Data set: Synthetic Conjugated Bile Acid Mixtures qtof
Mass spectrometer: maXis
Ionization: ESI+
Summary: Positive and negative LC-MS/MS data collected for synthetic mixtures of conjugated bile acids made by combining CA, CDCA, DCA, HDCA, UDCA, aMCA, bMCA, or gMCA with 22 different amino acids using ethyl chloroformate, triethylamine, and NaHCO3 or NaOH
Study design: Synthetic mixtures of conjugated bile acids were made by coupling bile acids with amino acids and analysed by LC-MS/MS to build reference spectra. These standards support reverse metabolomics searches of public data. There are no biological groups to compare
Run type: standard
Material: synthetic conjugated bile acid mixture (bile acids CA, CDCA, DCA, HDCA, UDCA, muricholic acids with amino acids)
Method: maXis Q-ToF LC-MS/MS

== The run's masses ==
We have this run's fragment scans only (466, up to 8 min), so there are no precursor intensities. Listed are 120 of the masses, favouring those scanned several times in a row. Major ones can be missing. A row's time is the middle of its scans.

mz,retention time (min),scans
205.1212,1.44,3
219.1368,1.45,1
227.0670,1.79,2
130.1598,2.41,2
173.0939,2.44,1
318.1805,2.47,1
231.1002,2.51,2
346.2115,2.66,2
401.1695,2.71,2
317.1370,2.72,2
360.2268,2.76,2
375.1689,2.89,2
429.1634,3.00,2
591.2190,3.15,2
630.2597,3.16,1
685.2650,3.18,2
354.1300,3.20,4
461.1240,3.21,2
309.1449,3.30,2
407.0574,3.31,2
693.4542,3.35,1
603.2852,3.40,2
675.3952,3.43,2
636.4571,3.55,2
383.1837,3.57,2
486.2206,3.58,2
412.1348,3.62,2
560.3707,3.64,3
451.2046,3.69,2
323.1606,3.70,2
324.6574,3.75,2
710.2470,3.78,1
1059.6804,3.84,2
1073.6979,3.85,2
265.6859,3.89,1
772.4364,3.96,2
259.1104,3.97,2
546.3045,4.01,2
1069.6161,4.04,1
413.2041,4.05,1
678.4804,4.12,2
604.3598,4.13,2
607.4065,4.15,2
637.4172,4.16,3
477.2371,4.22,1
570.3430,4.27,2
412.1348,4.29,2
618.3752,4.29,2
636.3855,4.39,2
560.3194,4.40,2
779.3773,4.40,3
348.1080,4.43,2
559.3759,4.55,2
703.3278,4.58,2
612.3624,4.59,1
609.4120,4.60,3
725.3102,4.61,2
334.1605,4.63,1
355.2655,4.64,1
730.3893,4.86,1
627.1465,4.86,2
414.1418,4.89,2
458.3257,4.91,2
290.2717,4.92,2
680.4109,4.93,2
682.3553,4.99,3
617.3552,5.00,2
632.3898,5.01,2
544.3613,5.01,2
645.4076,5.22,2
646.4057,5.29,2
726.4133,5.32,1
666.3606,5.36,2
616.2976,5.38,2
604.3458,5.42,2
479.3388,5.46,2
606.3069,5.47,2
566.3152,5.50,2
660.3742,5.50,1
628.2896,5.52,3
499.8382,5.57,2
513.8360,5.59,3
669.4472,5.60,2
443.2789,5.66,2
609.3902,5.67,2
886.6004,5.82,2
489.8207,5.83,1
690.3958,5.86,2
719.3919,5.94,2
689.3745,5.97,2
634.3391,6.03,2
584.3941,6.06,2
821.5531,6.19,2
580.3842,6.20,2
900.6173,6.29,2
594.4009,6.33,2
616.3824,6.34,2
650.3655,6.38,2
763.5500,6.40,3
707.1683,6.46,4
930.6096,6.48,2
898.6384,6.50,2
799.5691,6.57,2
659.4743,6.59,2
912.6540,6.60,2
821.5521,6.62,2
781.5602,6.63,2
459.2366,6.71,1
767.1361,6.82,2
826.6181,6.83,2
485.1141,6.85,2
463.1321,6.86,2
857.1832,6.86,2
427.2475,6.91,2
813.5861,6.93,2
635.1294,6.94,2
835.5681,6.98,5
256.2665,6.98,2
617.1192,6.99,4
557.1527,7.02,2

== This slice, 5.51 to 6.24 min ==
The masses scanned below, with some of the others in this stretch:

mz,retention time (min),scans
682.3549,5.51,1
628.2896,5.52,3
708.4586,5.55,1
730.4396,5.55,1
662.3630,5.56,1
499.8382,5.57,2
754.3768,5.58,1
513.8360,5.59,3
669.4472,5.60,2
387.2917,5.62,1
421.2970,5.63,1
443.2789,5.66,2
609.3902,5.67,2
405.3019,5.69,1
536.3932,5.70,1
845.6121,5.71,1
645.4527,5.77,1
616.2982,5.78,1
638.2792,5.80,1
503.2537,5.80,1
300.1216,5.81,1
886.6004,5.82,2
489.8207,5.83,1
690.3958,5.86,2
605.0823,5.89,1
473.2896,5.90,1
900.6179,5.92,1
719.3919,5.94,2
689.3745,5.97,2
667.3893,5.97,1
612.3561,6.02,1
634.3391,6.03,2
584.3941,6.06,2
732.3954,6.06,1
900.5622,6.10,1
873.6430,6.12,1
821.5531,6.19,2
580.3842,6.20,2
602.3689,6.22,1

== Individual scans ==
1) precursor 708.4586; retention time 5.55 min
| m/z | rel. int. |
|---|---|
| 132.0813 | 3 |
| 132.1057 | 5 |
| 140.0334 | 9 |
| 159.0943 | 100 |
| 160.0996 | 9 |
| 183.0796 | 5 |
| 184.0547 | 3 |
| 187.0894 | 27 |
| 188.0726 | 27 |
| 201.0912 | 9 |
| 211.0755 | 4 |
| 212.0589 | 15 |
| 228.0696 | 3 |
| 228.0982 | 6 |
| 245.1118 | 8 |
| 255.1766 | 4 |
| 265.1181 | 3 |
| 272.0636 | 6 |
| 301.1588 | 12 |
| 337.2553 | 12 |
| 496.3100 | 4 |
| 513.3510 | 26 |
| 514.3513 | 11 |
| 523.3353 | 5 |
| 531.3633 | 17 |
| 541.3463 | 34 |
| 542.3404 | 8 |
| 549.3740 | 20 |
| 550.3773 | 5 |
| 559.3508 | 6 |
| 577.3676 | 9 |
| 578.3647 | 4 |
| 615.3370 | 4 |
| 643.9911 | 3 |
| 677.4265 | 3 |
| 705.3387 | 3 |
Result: Ranked ion formulas (unconfirmed): C39H67NO8P+ 0.25.

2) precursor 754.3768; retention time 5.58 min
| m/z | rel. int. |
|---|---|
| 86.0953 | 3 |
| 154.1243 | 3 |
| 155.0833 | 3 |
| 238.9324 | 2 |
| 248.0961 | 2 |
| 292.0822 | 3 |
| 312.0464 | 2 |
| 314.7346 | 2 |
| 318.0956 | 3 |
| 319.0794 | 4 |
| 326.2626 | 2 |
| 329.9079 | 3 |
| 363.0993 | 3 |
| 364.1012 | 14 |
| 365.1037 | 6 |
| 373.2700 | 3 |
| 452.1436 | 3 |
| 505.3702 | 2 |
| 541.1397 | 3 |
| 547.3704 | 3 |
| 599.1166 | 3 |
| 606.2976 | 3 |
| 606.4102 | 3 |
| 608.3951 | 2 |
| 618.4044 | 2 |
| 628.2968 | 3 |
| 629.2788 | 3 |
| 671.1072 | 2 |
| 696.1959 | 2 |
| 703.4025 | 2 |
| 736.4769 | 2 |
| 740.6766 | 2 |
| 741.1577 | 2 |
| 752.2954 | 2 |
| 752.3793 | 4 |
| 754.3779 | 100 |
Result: Best ion formula, uncertain: C39H57NNaO12+. This ion alone may not settle the call.
Peaks: 754.3779 C39H57NNaO12+ (precursor); 541.1397 C25H26NaO12+; 373.2700 C22H38NaO3+; 248.0961 C13H14NO4+; 154.1243 C9H16NO+; 86.0953 C5H12N+

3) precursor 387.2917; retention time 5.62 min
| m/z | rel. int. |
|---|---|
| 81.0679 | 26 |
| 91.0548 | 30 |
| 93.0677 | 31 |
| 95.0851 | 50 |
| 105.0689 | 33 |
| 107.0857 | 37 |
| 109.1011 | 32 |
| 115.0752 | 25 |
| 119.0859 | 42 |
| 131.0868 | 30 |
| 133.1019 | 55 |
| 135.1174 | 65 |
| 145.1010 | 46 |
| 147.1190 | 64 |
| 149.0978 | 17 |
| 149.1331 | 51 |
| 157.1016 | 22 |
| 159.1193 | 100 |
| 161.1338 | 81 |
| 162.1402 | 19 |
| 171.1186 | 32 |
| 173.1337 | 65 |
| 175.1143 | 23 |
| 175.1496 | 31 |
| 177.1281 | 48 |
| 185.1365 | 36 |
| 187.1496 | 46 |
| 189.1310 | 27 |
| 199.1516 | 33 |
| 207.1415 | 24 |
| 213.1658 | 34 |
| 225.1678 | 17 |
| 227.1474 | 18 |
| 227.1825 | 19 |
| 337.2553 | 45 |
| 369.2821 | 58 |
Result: Best ion formula, uncertain: C25H39O3+. This ion alone may not settle the call.
Peaks: 369.2821 C25H37O2+ (loss of H2O); 337.2553 C24H33O+; 227.1825 C17H23+; 227.1474 C16H19O+; 225.1678 C17H21+; 213.1658 C16H21+; 207.1415 C13H19O2+; 199.1516 C15H19+; 189.1310 C13H17O+; 187.1496 C14H19+; 177.1281 C12H17O+; 175.1496 C13H19+; 175.1143 C12H15O+; 173.1337 C13H17+; 171.1186 C13H15+; 161.1338 C12H17+; 159.1193 C12H15+; 157.1016 C12H13+; 149.1331 C11H17+; 149.0978 C10H13O+; 147.1190 C11H15+; 145.1010 C11H13+; 135.1174 C10H15+; 133.1019 C10H13+; 131.0868 C10H11+; 119.0859 C9H11+; 115.0752 C6H11O2+; 109.1011 C8H13+; 107.0857 C8H11+; 105.0689 C8H9+; 95.0851 C7H11+; 91.0548 C7H7+

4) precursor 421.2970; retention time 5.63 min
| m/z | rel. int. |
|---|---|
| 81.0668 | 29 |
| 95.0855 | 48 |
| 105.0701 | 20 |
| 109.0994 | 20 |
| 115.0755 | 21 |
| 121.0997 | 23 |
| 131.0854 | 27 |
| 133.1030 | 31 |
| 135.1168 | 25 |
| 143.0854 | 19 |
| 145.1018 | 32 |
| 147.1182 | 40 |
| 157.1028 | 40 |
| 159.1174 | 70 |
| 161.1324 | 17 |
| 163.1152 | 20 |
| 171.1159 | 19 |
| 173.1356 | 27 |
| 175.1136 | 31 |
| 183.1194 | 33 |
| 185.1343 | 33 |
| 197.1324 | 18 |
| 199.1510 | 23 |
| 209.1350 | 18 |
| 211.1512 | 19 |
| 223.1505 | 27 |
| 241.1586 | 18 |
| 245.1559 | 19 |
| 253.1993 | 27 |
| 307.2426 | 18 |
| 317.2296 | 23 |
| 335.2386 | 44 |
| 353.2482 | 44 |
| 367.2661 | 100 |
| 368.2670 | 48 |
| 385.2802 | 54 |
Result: Likely formula C25H40O5 ([M+H]+, ion C25H41O5+). Likely class: Steroids and steroid derivatives.
Peaks: 385.2802 C25H37O3+ (loss of 2 H2O); 367.2661 C25H35O2+ (loss of 3 H2O); 353.2482 C24H33O2+; 335.2386 C24H31O+; 317.2296 C24H29+; 307.2426 C23H31+; 245.1559 C16H21O2+; 223.1505 C17H19+; 211.1512 C16H19+; 209.1350 C16H17+; 199.1510 C15H19+; 197.1324 C15H17+; 185.1343 C14H17+; 183.1194 C14H15+; 175.1136 C12H15O+; 173.1356 C13H17+; 161.1324 C12H17+; 159.1174 C12H15+; 157.1028 C12H13+; 147.1182 C11H15+; 145.1018 C11H13+; 143.0854 C11H11+; 135.1168 C10H15+; 133.1030 C10H13+; 131.0854 C10H11+; 115.0755 C6H11O2+; 105.0701 C8H9+; 95.0855 C7H11+
Structure candidates for C25H40O5 [M+H]+, most likely first: COC(=O)CCC(C)C1CCC2C3C(=O)C(O)C4CC(O)CCC4(C)C3CCC12C (in silico): 9%; COC(=O)CCC(C)C1CCC2C3OC(=O)CC4CC(O)CCC4(C)C3CCC12C: 8%; COC(=O)CCC(C)C1CCC2C3C(CCC12C)C1(C)CCC(O)CC1(O)C3C=O: 5%; COC(=O)CCC(C)C1CCC2C3CCC4CC(O)CCC4(C)C3C(O)C(=O)C12C: 3%; COC(=O)CCC(C)C1CCC2C3CC(=O)OC4CC(O)CCC4(C)C3CCC12C: 3%; none of these: 72%

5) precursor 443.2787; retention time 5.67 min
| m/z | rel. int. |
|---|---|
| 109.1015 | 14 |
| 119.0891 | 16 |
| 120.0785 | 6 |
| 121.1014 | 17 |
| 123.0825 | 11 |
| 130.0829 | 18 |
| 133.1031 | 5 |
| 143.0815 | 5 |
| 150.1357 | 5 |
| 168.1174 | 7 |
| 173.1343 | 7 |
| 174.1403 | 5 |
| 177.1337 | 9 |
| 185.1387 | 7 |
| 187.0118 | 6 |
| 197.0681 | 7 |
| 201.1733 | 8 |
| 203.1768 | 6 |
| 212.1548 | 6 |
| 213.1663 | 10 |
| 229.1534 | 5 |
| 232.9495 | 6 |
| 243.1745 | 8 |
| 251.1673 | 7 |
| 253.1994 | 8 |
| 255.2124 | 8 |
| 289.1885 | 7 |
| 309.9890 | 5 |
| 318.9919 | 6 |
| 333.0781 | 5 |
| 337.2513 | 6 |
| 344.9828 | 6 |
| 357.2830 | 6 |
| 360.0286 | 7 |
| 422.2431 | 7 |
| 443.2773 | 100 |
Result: Elutes with scan 4, and the two masses fit one molecule, C25H40O5, as [M+H]+ there and [M+Na]+ here. That would make the ion C25H40NaO5+.
Peaks: 443.2773 C25H40NaO5+ (precursor); 253.1994 C19H25+; 251.1673 C15H23O3+; 213.1663 C16H21+; 173.1343 C13H17+; 133.1031 C10H13+; 123.0825 C8H11O+

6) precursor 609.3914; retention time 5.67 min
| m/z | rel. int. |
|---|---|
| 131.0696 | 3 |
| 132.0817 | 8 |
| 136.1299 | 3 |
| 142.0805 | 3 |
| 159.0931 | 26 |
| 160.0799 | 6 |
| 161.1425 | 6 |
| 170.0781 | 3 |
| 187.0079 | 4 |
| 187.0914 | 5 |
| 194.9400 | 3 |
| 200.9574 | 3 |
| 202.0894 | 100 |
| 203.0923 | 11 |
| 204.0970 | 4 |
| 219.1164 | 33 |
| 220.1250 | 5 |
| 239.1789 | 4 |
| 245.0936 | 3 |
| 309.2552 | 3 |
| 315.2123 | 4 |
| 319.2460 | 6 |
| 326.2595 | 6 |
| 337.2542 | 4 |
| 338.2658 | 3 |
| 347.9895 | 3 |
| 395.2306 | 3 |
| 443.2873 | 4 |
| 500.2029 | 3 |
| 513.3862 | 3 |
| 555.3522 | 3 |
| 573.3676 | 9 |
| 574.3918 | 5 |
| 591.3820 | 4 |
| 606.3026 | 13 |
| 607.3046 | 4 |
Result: Likely formula C36H52N2O6 ([M+H]+, ion C36H53N2O6+).
Peaks: 573.3676 C36H49N2O4+ (loss of 2 H2O); 319.2460 C24H31+; 202.0894 C12H12NO2+; 159.0931 C10H11N2+; 132.0817 C9H10N+
Structure candidates for C36H52N2O6 [M+H]+, most likely first: COC(=O)C(Cc1c[nH]c2ccccc12)NC(=O)CCC(C)C1CCC2C3C(O)C(O)C4CC(O)CCC4(C)C3CCC12C (in silico): 17%; none of these: 83%

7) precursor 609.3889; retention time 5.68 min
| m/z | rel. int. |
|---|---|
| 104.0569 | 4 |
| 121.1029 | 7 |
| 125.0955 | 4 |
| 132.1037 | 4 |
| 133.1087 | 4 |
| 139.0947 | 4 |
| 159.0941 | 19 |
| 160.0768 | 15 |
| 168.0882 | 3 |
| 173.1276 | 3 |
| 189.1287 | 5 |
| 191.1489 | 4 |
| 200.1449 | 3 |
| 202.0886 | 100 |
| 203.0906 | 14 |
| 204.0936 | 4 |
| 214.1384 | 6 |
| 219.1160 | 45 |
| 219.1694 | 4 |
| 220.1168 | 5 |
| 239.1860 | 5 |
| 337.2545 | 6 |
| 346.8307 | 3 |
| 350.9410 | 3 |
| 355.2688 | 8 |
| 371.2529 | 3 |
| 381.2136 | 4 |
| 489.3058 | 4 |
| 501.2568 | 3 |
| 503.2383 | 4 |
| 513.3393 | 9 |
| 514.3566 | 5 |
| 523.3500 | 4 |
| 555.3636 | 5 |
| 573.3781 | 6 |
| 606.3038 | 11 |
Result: Likely formula C36H52N2O6 ([M+H]+, ion C36H53N2O6+). Likely class: Steroids and steroid derivatives.
Peaks: 573.3781 C36H49N2O4+ (loss of 2 H2O); 555.3636 C36H47N2O3+ (loss of 3 H2O); 514.3566 C31H48NO5+ (loss of C5H5NO); 355.2688 C24H35O2+; 202.0886 C12H12NO2+; 189.1287 C13H17O+; 160.0768 C10H10NO+; 159.0941 C10H11N2+; 121.1029 C9H13+
Structure candidates for C36H52N2O6 [M+H]+, most likely first: COC(=O)C(Cc1c[nH]c2ccccc12)NC(=O)CCC(C)C1CCC2C3C(O)C(O)C4CC(O)CCC4(C)C3CCC12C (in silico): 17%; none of these: 83%

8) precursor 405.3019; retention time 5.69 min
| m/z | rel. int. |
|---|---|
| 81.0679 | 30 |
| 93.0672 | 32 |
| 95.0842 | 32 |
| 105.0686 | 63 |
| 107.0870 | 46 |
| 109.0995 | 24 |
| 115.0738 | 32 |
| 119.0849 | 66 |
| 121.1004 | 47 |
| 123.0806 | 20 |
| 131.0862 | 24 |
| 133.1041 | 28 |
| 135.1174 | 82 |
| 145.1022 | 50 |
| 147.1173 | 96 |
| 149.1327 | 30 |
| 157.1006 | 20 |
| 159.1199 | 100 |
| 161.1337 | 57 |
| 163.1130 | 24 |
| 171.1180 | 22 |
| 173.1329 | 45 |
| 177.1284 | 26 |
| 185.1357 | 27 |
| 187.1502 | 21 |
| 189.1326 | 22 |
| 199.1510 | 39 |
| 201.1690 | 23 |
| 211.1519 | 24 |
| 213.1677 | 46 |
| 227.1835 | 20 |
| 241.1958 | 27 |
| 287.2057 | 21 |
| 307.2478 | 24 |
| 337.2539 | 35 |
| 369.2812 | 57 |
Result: The ion is C25H41O4+.
Peaks: 369.2812 C25H37O2+ (loss of 2 H2O); 337.2539 C24H33O+; 307.2478 C23H31+; 287.2057 C19H27O2+; 241.1958 C18H25+; 227.1835 C17H23+; 213.1677 C16H21+; 211.1519 C16H19+; 199.1510 C15H19+; 187.1502 C14H19+; 185.1357 C14H17+; 177.1284 C12H17O+; 173.1329 C13H17+; 171.1180 C13H15+; 163.1130 C11H15O+; 161.1337 C12H17+; 159.1199 C12H15+; 157.1006 C12H13+; 149.1327 C11H17+; 147.1173 C11H15+; 145.1022 C11H13+; 135.1174 C10H15+; 133.1041 C10H13+; 131.0862 C10H11+; 123.0806 C8H11O+; 121.1004 C9H13+; 119.0849 C9H11+; 107.0870 C8H11+

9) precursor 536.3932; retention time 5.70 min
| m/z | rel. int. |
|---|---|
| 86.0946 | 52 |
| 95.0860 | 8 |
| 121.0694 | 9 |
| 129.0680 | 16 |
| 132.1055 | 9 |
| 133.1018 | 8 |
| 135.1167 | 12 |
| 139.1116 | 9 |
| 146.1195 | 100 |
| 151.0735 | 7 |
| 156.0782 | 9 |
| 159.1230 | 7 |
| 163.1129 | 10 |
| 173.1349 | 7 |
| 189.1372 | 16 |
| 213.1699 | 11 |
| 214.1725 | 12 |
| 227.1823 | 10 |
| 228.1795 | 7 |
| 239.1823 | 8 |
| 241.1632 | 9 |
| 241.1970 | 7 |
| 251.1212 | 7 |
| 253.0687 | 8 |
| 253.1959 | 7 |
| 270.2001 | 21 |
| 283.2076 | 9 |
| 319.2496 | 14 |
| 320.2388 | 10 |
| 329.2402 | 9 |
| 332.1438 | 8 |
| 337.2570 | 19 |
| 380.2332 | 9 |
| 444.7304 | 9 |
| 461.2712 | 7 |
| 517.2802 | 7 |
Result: Best ion formula, uncertain: C31H54NO6+.
Peaks: 337.2570 C17H37O6+; 319.2496 C17H35O5+; 283.2076 C20H27O+; 253.1959 C19H25+; 241.1970 C18H25+; 241.1632 C17H21O+; 239.1823 C18H23+; 227.1823 C17H23+; 173.1349 C13H17+; 163.1129 C11H15O+; 146.1195 C7H16NO2+; 139.1116 C9H15O+; 135.1167 C10H15+; 133.1018 C10H13+; 95.0860 C7H11+
Structure candidates for C31H53NO6 [M+H]+, most likely first: CCCCCC(NC(=O)CCC(C)C1CCC2C3C(O)CC4CC(O)CCC4(C)C3CC(O)C12C)C(=O)O: 7%; CCC(C)C(NC(=O)CCC(C)C1CCC2C3CC(O)C4CC(O)CCC4(C)C3CC(O)C12C)C(=O)OC: 4%; COC(=O)C(CC(C)C)NC(=O)CCC(C)C1CCC2C3C(O)CC4CC(O)CCC4(C)C3CC(O)C12C (in silico): 4%; none of these: 85%

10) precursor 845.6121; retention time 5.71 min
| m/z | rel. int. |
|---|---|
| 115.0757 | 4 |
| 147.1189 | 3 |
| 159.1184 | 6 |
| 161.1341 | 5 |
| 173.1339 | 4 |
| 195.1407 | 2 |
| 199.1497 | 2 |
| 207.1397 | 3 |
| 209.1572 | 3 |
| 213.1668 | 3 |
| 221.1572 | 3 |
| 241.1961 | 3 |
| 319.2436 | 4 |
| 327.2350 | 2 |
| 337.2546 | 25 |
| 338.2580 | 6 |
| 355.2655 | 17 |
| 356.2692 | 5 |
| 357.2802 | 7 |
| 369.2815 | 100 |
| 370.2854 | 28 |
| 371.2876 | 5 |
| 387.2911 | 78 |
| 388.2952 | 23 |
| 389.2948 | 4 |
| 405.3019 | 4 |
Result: The ion is C50H85O10+.
Peaks: 405.3019 C25H41O4+; 387.2911 C25H39O3+; 369.2815 C25H37O2+; 357.2802 C24H37O2+; 355.2655 C24H35O2+; 337.2546 C24H33O+; 319.2436 C24H31+; 161.1341 C12H17+; 159.1184 C12H15+; 115.0757 C6H11O2+

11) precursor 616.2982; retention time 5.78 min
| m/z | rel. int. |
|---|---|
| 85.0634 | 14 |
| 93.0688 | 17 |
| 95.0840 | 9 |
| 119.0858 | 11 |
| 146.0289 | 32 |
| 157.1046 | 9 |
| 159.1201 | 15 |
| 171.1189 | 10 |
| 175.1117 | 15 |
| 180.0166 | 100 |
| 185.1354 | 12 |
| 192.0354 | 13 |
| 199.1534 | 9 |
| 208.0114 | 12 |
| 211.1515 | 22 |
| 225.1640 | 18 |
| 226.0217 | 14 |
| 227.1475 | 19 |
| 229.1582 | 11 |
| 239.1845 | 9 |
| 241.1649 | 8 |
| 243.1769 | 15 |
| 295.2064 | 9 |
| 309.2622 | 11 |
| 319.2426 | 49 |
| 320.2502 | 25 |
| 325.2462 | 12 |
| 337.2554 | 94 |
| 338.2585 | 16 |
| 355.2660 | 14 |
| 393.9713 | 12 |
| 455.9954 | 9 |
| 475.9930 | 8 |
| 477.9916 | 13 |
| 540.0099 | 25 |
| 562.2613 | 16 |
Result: Ranked ion formulas (unconfirmed): C26H50NO13S+ 0.25.

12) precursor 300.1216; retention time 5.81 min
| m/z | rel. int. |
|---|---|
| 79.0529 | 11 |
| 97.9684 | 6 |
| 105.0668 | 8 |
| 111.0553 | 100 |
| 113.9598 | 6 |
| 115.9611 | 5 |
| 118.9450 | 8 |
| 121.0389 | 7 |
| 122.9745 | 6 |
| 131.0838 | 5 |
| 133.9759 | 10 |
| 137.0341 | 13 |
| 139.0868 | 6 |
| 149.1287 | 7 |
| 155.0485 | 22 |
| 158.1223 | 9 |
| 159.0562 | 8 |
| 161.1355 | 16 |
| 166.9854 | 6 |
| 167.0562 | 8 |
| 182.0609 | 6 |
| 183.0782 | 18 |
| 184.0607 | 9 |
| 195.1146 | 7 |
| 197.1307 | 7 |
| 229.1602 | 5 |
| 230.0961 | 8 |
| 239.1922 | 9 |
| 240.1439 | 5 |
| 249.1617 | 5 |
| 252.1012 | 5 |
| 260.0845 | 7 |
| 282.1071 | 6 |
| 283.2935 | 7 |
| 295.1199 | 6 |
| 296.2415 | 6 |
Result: No annotation.

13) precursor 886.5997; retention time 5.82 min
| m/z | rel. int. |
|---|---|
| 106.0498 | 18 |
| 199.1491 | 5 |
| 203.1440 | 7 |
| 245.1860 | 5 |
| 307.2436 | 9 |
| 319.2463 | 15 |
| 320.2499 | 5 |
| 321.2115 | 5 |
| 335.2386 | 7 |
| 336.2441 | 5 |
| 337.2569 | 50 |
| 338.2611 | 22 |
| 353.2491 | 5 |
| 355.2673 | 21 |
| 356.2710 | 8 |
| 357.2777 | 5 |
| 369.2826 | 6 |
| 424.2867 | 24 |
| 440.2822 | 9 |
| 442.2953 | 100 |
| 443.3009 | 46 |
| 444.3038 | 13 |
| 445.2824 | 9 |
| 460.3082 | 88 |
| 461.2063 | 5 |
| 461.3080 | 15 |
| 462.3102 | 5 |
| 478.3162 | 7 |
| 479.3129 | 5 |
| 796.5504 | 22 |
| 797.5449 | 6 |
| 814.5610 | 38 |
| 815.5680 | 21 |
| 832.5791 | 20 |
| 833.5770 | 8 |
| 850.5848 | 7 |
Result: Mass differences fit 3 H2O to 832.5791. Small ions: 106.0498 C3H8NO3+.

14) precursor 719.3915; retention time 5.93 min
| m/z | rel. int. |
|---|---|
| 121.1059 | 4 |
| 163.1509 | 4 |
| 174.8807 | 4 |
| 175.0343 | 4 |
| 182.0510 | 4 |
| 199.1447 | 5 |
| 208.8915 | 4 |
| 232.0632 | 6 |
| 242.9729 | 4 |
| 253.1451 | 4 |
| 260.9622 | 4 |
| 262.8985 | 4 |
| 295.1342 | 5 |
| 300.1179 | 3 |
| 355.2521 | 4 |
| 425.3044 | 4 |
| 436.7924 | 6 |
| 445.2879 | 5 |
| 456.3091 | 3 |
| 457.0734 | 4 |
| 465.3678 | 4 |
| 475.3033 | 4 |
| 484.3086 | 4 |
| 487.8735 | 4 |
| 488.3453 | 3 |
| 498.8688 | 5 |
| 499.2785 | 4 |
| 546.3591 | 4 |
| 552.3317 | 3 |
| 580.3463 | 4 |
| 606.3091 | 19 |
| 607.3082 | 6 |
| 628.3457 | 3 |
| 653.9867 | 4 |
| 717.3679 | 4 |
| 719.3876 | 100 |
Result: Small ions: 163.1509 C12H19+.

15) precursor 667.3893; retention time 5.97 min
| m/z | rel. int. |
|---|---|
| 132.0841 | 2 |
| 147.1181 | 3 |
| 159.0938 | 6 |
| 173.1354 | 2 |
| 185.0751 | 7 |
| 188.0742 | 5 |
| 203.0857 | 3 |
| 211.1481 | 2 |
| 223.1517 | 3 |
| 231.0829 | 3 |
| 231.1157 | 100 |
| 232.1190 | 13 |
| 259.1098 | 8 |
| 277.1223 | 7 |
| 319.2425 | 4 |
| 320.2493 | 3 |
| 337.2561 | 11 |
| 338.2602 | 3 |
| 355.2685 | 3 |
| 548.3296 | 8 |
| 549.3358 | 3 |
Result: Not annotated.

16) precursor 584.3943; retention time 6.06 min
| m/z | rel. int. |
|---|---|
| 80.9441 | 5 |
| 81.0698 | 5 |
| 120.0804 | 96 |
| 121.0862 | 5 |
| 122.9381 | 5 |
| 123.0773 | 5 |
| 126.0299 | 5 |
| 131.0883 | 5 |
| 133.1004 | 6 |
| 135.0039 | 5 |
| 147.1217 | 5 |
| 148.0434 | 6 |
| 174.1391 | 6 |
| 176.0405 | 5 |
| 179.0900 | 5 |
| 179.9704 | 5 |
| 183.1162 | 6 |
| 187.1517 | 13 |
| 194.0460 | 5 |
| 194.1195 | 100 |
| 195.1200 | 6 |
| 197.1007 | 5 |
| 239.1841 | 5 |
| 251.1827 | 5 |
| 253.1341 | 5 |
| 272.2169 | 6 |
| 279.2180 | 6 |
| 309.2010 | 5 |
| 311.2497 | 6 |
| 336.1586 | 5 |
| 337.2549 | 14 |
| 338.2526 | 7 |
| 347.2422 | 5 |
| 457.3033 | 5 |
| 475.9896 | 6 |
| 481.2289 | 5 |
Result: [M+H]+ of C35H53NO6; a weak lead is CCOC(=O)C(Cc1ccccc1)NC(=O)CCC(C)C1CCC2C3C(O)CC4CC(O)CCC4(C)C3CC(O)C12C or something close to it.
Peaks: 457.3033 C28H41O5+; 337.2549 C24H33O+; 279.2180 C14H31O5+; 251.1827 C19H23+; 194.1195 C11H16NO2+; 194.0460 C9H8NO4+; 187.1517 C14H19+; 183.1162 C14H15+; 133.1004 C10H13+; 131.0883 C10H11+; 120.0804 C8H10N+; 81.0698 C6H9+
Structure candidates for C35H53NO6 [M+H]+, most likely first: CCOC(=O)C(Cc1ccccc1)NC(=O)CCC(C)C1CCC2C3C(O)CC4CC(O)CCC4(C)C3CC(O)C12C: 40%; none of these: 60%

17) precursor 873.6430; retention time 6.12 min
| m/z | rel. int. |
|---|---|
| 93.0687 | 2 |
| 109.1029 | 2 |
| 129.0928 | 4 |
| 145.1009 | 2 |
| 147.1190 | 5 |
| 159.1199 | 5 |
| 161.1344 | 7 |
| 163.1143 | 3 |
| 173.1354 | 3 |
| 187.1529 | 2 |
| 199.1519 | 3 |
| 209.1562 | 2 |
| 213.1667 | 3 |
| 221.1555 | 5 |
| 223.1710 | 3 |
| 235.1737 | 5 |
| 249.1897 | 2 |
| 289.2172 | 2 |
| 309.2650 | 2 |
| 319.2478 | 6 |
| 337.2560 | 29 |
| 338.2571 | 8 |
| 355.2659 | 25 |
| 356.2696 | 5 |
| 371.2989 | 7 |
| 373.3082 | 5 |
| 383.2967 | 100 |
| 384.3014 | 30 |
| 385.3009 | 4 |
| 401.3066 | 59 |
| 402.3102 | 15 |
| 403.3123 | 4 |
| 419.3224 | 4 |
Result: The ion is C52H89O10+.
Peaks: 419.3224 C26H43O4+; 401.3066 C26H41O3+; 383.2967 C26H39O2+; 371.2989 C25H39O2+; 355.2659 C24H35O2+; 337.2560 C24H33O+; 235.1737 C15H23O2+; 221.1555 C14H21O2+; 161.1344 C12H17+; 159.1199 C12H15+; 147.1190 C11H15+; 129.0928 C7H13O2+

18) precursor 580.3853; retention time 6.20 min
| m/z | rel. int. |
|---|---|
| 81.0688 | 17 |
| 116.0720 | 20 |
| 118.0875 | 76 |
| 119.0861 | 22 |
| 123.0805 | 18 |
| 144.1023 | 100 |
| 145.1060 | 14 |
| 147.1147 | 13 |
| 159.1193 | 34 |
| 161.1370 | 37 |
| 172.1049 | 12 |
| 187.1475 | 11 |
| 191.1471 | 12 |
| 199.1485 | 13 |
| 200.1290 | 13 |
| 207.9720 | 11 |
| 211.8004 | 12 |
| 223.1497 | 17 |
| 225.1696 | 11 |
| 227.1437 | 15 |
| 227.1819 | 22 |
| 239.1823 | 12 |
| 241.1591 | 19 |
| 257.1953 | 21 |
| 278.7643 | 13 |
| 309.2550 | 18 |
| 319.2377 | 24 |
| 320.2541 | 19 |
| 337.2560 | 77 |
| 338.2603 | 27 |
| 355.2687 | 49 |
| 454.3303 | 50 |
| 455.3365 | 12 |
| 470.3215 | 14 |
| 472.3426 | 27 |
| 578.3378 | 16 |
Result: Small ions: 118.0875 C5H12NO2+, 116.0720 C5H10NO2+.

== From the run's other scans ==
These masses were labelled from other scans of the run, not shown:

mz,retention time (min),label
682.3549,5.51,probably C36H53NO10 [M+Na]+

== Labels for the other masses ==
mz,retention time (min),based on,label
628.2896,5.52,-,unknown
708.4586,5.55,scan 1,unknown
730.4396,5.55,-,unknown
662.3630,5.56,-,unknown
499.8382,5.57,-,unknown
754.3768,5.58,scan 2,tentatively C39H57NNaO12+
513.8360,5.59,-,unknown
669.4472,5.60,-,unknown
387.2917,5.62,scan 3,tentatively C25H39O3+
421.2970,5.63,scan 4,probably C25H40O5 [M+H]+
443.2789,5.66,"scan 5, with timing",probably [M+Na]+ of the molecule that gives 421.2970 (C25H40O5)
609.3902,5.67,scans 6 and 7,probably C36H52N2O6 [M+H]+
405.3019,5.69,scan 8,C25H41O4+
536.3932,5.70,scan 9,tentatively C31H54NO6+
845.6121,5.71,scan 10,C50H85O10+
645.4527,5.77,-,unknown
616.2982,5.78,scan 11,unknown
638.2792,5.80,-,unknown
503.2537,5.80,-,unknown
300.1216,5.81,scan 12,unknown
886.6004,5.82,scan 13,unknown
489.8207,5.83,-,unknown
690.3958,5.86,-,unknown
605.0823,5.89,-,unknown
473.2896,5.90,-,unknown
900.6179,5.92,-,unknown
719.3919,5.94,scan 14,unknown
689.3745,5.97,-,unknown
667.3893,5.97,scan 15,unknown
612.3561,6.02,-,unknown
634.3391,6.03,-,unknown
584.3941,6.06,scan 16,"tentatively CCOC(=O)C(Cc1ccccc1)NC(=O)CCC(C)C1CCC2C3C(O)CC4CC(O)CCC4(C)C3CC(O)C12C or an isomer, C35H53NO6 [M+H]+"
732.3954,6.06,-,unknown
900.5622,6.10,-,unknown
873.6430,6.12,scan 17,C52H89O10+
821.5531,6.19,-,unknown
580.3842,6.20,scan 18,unknown
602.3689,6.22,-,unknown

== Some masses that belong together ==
- At 5.63 min, 2 masses probably come from one molecule, C25H40O5: 421.2970 [M+H]+ and 443.2789 [M+Na]+.